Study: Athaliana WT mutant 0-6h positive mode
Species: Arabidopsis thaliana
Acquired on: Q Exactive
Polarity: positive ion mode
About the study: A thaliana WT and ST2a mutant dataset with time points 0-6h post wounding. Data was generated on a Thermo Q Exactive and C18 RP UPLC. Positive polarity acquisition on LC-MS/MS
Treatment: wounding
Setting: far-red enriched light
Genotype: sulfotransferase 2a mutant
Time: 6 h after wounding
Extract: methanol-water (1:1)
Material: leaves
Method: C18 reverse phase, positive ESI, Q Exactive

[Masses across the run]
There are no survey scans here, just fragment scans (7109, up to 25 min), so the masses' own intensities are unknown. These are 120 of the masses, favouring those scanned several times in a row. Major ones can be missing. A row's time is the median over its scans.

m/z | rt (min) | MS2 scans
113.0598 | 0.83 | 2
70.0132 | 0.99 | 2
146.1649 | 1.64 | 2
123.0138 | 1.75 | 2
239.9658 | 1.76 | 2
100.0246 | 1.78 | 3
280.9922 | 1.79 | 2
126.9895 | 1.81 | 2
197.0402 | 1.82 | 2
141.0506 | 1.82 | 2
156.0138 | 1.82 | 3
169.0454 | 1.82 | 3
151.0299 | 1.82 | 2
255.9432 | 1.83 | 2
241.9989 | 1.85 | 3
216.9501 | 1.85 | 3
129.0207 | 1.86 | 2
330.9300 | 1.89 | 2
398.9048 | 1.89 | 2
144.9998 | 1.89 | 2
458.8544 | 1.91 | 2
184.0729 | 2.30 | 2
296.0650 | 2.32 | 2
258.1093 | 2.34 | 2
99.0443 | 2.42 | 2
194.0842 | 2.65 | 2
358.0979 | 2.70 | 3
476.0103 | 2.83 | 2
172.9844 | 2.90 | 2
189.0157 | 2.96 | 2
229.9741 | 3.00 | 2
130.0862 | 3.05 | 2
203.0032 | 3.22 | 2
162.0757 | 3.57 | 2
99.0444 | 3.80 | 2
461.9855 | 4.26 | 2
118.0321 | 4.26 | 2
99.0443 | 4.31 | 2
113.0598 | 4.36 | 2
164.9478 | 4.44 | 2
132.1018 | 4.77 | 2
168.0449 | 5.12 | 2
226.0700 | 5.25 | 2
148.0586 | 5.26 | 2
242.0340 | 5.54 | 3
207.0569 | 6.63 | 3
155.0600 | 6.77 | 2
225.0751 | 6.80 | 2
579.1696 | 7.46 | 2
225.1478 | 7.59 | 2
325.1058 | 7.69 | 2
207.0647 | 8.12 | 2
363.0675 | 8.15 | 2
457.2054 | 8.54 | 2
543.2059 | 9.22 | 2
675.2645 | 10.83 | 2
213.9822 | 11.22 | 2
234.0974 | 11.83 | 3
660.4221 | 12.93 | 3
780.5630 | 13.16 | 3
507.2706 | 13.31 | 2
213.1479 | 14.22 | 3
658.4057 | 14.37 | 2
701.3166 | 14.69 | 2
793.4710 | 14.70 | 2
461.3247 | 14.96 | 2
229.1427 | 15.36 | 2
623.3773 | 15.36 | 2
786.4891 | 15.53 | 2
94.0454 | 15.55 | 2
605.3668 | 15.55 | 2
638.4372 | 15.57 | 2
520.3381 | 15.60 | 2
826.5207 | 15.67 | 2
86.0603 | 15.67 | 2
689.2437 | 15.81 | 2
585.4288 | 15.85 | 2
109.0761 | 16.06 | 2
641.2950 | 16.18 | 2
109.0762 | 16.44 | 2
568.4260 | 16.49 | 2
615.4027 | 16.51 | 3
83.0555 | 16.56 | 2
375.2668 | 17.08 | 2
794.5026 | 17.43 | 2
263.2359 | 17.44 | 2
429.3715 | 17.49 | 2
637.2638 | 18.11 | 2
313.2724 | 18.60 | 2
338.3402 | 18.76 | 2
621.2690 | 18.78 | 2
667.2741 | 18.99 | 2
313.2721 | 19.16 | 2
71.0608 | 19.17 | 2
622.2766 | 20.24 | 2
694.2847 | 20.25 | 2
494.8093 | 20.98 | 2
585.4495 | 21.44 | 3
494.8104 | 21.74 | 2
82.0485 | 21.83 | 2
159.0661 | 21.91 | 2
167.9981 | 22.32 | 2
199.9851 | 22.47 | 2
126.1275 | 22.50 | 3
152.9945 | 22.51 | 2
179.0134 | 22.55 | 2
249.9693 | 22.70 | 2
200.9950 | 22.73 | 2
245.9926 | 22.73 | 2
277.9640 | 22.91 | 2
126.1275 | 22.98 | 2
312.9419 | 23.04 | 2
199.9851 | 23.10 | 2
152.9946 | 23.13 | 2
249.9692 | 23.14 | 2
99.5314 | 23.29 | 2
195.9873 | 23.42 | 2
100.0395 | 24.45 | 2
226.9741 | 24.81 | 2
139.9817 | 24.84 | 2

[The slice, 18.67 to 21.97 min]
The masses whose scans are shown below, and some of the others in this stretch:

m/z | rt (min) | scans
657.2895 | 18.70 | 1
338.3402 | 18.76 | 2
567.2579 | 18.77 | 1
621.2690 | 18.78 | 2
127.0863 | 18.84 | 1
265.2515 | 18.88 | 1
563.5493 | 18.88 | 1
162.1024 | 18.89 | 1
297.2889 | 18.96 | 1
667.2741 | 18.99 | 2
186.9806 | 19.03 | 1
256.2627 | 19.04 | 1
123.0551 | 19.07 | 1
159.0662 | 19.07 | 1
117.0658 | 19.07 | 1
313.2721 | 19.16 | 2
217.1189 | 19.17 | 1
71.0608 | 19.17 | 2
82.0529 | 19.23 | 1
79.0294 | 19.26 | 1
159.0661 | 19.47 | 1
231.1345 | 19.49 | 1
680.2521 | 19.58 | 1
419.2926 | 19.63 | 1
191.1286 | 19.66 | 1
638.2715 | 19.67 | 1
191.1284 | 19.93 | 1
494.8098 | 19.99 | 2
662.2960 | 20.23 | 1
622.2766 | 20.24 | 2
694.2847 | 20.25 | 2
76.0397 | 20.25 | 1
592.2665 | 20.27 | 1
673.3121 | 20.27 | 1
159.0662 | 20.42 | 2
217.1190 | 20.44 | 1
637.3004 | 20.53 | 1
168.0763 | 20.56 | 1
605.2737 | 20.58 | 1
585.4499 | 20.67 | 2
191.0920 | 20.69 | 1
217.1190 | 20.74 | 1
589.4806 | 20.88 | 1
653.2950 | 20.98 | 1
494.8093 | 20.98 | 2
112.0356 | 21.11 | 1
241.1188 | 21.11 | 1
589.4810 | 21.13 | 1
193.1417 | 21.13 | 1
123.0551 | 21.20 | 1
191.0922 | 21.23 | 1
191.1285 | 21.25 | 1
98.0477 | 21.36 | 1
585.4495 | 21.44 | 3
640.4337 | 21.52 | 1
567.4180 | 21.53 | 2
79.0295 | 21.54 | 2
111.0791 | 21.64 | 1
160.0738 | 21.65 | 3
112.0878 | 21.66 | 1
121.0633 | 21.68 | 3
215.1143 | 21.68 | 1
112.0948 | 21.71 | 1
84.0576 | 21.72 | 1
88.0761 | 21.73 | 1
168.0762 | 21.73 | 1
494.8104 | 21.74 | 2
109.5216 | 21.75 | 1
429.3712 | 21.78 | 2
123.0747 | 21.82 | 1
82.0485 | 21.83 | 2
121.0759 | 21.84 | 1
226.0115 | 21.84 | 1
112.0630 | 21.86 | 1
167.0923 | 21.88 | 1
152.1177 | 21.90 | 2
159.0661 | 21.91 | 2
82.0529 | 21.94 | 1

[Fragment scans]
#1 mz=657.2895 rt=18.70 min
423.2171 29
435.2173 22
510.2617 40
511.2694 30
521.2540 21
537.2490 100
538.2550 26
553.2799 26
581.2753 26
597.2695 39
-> Tentative composition C36H41N4O8+.
Annotated peaks: 423.2171 C26H31O5+; 510.2617 C28H36N3O6+ (C8H5NO2 lost)

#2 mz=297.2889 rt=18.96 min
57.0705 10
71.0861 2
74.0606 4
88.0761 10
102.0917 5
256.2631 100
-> Tentative composition C18H37N2O+.

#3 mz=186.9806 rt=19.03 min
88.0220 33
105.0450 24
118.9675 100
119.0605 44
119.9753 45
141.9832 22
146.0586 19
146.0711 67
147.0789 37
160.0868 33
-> Unknown.

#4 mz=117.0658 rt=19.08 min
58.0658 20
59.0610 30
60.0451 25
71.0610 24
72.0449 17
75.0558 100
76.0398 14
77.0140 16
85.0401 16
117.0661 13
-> Likely formula C4H8N2O2 ([M+H]+, ion C4H9N2O2+).
Candidates for C4H8N2O2 [M+H]+, with the chance of each: CC(=O)NNC(C)=O 0.13; N-Acetylglycinamide, CC(=O)NCC(N)=O 0.04; other 0.83
Annotated peaks: 58.0658 C3H8N+ (CHNO2 lost); 59.0610 C2H7N2+ (C2H2O2 lost); 60.0451 C2H6NO+ (C2H3NO lost); 71.0610 C3H7N2+ (CH2O2 lost); 72.0449 C3H6NO+ (CH3NO lost); 75.0558 C2H7N2O+ (C2H2O lost); 76.0398 C2H6NO2+ (C2H3N lost); 85.0401 C3H5N2O+ (CH4O lost); 117.0661 C4H9N2O2+ (precursor)

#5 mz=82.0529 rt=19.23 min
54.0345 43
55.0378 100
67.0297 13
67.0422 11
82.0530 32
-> Fragments with one fitting formula: 67.0297 C3H3N2+, 54.0345 C3H4N+.

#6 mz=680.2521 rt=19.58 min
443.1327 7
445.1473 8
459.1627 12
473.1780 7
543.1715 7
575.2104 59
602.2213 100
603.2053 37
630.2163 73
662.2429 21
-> Ranked ion formulas (unconfirmed): C33H40F2NO12+, score 0.48.

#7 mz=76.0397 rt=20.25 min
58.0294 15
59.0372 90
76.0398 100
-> Tentative composition C2H6NO2+.
Candidates for C2H5NO2 [M+H]+, with the chance of each: N,N-dihydroxyethenamine, C=CN(O)O 0.11; Glycine, NCC(=O)O 0.08; Nitroethane, CC[N+](=O)[O-] 0.06; 2-hydroxyacetamide, NC(=O)CO 0.05; Acetohydroxamic acid, CC(=O)NO 0.04; other 0.66
Annotated peaks: 58.0294 C2H4NO+ (H2O lost); 76.0398 C2H6NO2+ (precursor)

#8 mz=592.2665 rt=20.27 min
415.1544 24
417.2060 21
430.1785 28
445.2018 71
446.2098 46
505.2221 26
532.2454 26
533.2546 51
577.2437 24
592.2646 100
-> Neutral losses: C6H10O4 to 446.2098.

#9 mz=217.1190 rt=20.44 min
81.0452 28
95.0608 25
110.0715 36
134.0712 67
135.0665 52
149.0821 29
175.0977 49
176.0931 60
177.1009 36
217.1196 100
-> Tentative composition C10H13N6+.
Annotated peaks: 81.0452 C4H5N2+ (C6H8N4 lost); 95.0608 C5H7N2+ (C5H6N4 lost); 110.0715 C5H8N3+ (C5H5N3 lost); 134.0712 C7H8N3+ (C3H5N3 lost); 135.0665 C6H7N4+ (C4H6N2 lost); 149.0821 C7H9N4+ (C3H4N2 lost); 175.0977 C9H11N4+ (CH2N2 lost); 176.0931 C8H10N5+ (C2H3N lost); 177.1009 C8H11N5+•; 217.1196 C10H13N6+ (precursor)

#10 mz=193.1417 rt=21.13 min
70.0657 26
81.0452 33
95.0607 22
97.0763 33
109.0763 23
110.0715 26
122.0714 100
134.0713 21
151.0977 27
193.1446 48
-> Fragments with one fitting formula: 97.0763 C5H9N2+, 70.0657 C4H8N+. Often a marker: 70.0657 (proline immonium); isomers are possible.

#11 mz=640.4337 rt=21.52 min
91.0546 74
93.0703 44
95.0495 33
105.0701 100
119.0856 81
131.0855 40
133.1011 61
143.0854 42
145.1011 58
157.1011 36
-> Tentative composition C42H58NO4+.
Annotated peaks: 91.0546 C7H7+; 93.0703 C7H9+; 95.0495 C6H7O+; 105.0701 C8H9+; 119.0856 C9H11+; 131.0855 C10H11+; 133.1011 C10H13+; 143.0854 C11H11+; 145.1011 C11H13+; 157.1011 C12H13+

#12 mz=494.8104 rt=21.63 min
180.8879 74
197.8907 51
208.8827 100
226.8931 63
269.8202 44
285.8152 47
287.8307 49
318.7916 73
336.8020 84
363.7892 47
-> Reads as inorganic or metal-containing ion.

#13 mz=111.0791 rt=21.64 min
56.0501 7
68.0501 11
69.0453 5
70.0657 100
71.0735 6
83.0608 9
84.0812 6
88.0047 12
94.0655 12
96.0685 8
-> Fragments with one fitting formula: 83.0608 C4H7N2+, 70.0657 C4H8N+, 68.0501 C4H6N+, 56.0501 C3H6N+. Often a marker: 70.0657 (proline immonium); isomers are possible.

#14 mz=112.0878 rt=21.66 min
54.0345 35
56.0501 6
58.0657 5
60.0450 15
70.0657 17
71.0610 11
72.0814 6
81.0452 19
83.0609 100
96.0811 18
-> Likely formula C5H9N3 ([M+H]+, ion C5H10N3+).
Candidates for C5H9N3 [M+H]+, with the chance of each: Betazole, NCCc1ccn[nH]1 0.21; N-methyl-1,2-dihydropyrimidin-6-amine, CNC1=CC=NCN1 0.03; other 0.76
Annotated peaks: 54.0345 C3H4N+ (C2H6N2 lost); 56.0501 C3H6N+ (C2H4N2 lost); 58.0657 C3H8N+ (C2H2N2 lost); 70.0657 C4H8N+ (CH2N2 lost); 71.0610 C3H7N2+ (C2H3N lost); 72.0814 C4H10N+ (CN2 lost); 81.0452 C4H5N2+ (CH5N lost); 83.0609 C4H7N2+ (CH3N lost)

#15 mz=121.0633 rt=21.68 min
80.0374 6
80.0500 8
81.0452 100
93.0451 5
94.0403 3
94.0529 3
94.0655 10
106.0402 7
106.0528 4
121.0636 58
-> Fragments with one fitting formula: 106.0402 C5H4N3+, 81.0452 C4H5N2+, 80.0500 C5H6N+.

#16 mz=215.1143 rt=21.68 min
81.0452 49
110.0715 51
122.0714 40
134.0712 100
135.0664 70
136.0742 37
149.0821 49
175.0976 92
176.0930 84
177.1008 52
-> Fragments with one fitting formula: 122.0714 C6H8N3+, 110.0715 C5H8N3+, 81.0452 C4H5N2+. Often a marker: 110.0715 (histidine immonium); isomers are possible.

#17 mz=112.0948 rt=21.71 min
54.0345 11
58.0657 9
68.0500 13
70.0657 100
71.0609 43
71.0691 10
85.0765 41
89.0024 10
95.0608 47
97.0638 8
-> Unknown.

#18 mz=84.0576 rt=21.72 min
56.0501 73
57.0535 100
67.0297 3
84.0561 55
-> Likely formula C3H5N3 ([M+H]+, ion C3H6N3+).

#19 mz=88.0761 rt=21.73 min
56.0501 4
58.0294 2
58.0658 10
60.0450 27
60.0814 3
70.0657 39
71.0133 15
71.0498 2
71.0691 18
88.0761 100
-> Neutral losses: H2O to 70.0657, C2H4 to 60.0450, CH2O to 58.0658. Fragments with one fitting formula: 71.0498 C4H7O+, 70.0657 C4H8N+, 60.0814 C3H10N+, 60.0450 C2H6NO+, 58.0658 C3H8N+, 58.0294 C2H4NO+, 56.0501 C3H6N+. Often a marker: 70.0657 (proline immonium); isomers are possible.

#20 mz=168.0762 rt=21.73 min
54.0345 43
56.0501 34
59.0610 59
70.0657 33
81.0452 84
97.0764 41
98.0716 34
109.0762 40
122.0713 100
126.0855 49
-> Likely formula C7H9N3O2 ([M+H]+, ion C7H10N3O2+).
Candidates for C7H9N3O2 [M+H]+, with the chance of each: 2-(4-amino-2-methylpyrimidin-5-yl)acetic acid, Cc1ncc(CC(=O)O)c(N)n1 0.17; Spinacine, O=C(O)C1Cc2[nH]cnc2CN1 0.05; other 0.78
Annotated peaks: 54.0345 C3H4N+ (C4H6N2O2 lost); 56.0501 C3H6N+ (C4H4N2O2 lost); 59.0610 C2H7N2+ (C5H3NO2 lost); 70.0657 C4H8N+ (C3H2N2O2 lost); 81.0452 C4H5N2+ (C3H5NO2 lost); 97.0764 C5H9N2+ (C2HNO2 lost); 98.0716 C4H8N3+ (C3H2O2 lost); 109.0762 C6H9N2+ (CHNO2 lost); 122.0713 C6H8N3+ (CH2O2 lost)

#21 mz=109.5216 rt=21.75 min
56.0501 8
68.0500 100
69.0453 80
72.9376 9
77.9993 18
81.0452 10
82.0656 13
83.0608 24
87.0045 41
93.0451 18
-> Unassigned.

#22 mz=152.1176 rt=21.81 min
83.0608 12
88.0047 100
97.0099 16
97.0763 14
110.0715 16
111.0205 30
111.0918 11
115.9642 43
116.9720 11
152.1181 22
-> Tentative composition C8H14N3+. Much of the strong signal is not assigned to this ion.

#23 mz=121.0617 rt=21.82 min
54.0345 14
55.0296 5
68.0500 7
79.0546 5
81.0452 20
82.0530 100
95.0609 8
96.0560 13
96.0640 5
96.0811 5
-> Fragments with one fitting formula: 68.0500 C4H6N+, 55.0296 C2H3N2+, 54.0345 C3H4N+.

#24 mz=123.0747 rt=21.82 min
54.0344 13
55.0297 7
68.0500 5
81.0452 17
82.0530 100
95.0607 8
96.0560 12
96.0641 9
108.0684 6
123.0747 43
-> Tentative composition C6H8N3+. What was isolated is the M+1 isotope of that ion.

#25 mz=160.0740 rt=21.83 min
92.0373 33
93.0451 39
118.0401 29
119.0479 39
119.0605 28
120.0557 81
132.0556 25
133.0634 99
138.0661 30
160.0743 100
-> Neutral losses: HCN to 133.0634. Fragments with one fitting formula: 132.0556 C7H6N3+, 120.0557 C6H6N3+, 119.0605 C7H7N2+, 118.0401 C6H4N3+, 93.0451 C5H5N2+.

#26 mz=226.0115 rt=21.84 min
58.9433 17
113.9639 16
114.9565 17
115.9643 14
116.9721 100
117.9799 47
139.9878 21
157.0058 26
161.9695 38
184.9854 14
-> Reads as inorganic or metal-containing ion.

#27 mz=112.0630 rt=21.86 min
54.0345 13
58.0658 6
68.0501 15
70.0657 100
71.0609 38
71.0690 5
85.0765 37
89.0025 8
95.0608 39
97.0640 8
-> Fragments with one fitting formula: 95.0608 C5H7N2+, 71.0609 C3H7N2+, 70.0657 C4H8N+, 68.0501 C4H6N+, 58.0658 C3H8N+, 54.0345 C3H4N+. Often a marker: 70.0657 (proline immonium); isomers are possible.

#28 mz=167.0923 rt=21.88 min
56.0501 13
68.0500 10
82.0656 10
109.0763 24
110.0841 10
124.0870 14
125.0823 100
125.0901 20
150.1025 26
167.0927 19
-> Likely formula C7H10N4O ([M+H]+, ion C7H11N4O+). Likely class: Organonitrogen compounds.
Candidates for C7H10N4O [M+H]+, with the chance of each: CC(=O)Nc1nc(C)nc(C)n1 (in silico) 0.09; CC(=O)Nc1nnc(C)c(C)n1 (in silico) 0.05; N-(4-amino-2-methylpyrimidin-5-yl)acetamide, CC(=O)Nc1cnc(C)nc1N 0.04; other 0.82
Annotated peaks: 56.0501 C3H6N+ (C4H5N3O lost); 68.0500 C4H6N+ (C3H5N3O lost); 82.0656 C5H8N+ (C2H3N3O lost); 109.0763 C6H9N2+ (CH2N2O lost); 124.0870 C6H10N3+ (HNCO lost); 125.0823 C5H9N4+ (C2H2O lost); 167.0927 C7H11N4O+ (precursor)

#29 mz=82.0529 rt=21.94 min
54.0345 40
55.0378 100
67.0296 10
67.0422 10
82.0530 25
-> Fragments with one fitting formula: 67.0296 C3H3N2+, 54.0345 C3H4N+.

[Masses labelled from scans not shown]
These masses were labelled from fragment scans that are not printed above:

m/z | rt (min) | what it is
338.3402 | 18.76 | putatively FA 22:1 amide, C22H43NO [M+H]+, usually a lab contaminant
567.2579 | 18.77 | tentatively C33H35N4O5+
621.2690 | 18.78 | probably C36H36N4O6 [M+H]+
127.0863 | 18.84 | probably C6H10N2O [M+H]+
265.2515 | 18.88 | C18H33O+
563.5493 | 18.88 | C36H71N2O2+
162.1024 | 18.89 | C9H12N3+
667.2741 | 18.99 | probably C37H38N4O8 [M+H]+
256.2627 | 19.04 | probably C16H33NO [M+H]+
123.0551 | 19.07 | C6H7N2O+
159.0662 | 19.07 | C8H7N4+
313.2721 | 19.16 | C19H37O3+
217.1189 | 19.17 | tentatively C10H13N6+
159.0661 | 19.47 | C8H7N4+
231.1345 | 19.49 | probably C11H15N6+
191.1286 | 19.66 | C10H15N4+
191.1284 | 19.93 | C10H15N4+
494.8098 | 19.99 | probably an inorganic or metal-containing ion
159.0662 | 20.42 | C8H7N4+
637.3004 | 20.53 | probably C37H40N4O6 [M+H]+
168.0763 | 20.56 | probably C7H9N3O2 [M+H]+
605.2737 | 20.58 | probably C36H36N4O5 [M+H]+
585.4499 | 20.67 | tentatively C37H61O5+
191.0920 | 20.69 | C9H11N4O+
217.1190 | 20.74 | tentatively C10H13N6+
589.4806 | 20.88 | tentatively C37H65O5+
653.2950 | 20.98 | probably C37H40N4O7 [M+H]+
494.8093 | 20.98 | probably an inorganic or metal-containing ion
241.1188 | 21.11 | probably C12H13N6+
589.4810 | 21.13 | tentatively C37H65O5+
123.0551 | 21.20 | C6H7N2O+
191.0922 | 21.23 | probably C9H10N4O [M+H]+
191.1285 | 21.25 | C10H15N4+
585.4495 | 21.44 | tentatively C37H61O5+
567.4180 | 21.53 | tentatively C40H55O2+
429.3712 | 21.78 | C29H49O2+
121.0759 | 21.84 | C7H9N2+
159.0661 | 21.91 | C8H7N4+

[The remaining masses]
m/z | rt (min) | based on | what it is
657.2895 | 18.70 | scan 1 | tentatively C36H41N4O8+
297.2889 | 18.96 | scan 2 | tentatively C18H37N2O+
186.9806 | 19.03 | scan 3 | unknown
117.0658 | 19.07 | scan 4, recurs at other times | probably C4H8N2O2 [M+H]+ (perhaps background, or a peak's tail)
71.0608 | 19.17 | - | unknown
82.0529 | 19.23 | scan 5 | unknown
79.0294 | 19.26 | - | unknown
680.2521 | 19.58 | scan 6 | unknown
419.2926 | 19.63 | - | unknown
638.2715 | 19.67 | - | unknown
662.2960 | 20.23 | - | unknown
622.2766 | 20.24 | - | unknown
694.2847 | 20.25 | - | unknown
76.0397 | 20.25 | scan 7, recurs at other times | tentatively C2H6NO2+ (perhaps background, or a peak's tail)
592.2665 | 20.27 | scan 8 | unknown
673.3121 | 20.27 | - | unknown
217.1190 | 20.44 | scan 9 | tentatively C10H13N6+
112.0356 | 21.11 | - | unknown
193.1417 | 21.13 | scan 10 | unknown
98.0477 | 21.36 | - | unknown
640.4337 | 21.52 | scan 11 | tentatively C42H58NO4+
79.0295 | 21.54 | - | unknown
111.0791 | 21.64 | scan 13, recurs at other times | unknown (perhaps background, or a peak's tail)
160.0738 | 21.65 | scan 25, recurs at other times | unknown (perhaps background, or a peak's tail)
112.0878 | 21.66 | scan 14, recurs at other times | probably C5H9N3 [M+H]+ (perhaps background, or a peak's tail)
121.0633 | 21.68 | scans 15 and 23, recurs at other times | unknown (perhaps background, or a peak's tail)
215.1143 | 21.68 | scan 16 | unknown
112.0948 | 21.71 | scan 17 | unknown
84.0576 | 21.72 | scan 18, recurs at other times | probably C3H5N3 [M+H]+ (perhaps background, or a peak's tail)
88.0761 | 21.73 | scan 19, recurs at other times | unknown (perhaps background, or a peak's tail)
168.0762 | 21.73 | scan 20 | probably C7H9N3O2 [M+H]+
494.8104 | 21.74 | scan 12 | probably an inorganic or metal-containing ion
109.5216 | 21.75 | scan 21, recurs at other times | unknown (perhaps background, or a peak's tail)
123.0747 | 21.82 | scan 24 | perhaps an isotope peak of C6H8N3+
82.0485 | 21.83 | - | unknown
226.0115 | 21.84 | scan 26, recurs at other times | probably an inorganic or metal-containing ion (perhaps background, or a peak's tail)
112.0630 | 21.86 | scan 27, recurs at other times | unknown (perhaps background, or a peak's tail)
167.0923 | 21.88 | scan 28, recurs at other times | probably C7H10N4O [M+H]+ (perhaps background, or a peak's tail)
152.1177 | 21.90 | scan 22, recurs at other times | tentatively C8H14N3+ (the spectrum may be mixed) (perhaps background, or a peak's tail)
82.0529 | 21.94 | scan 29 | unknown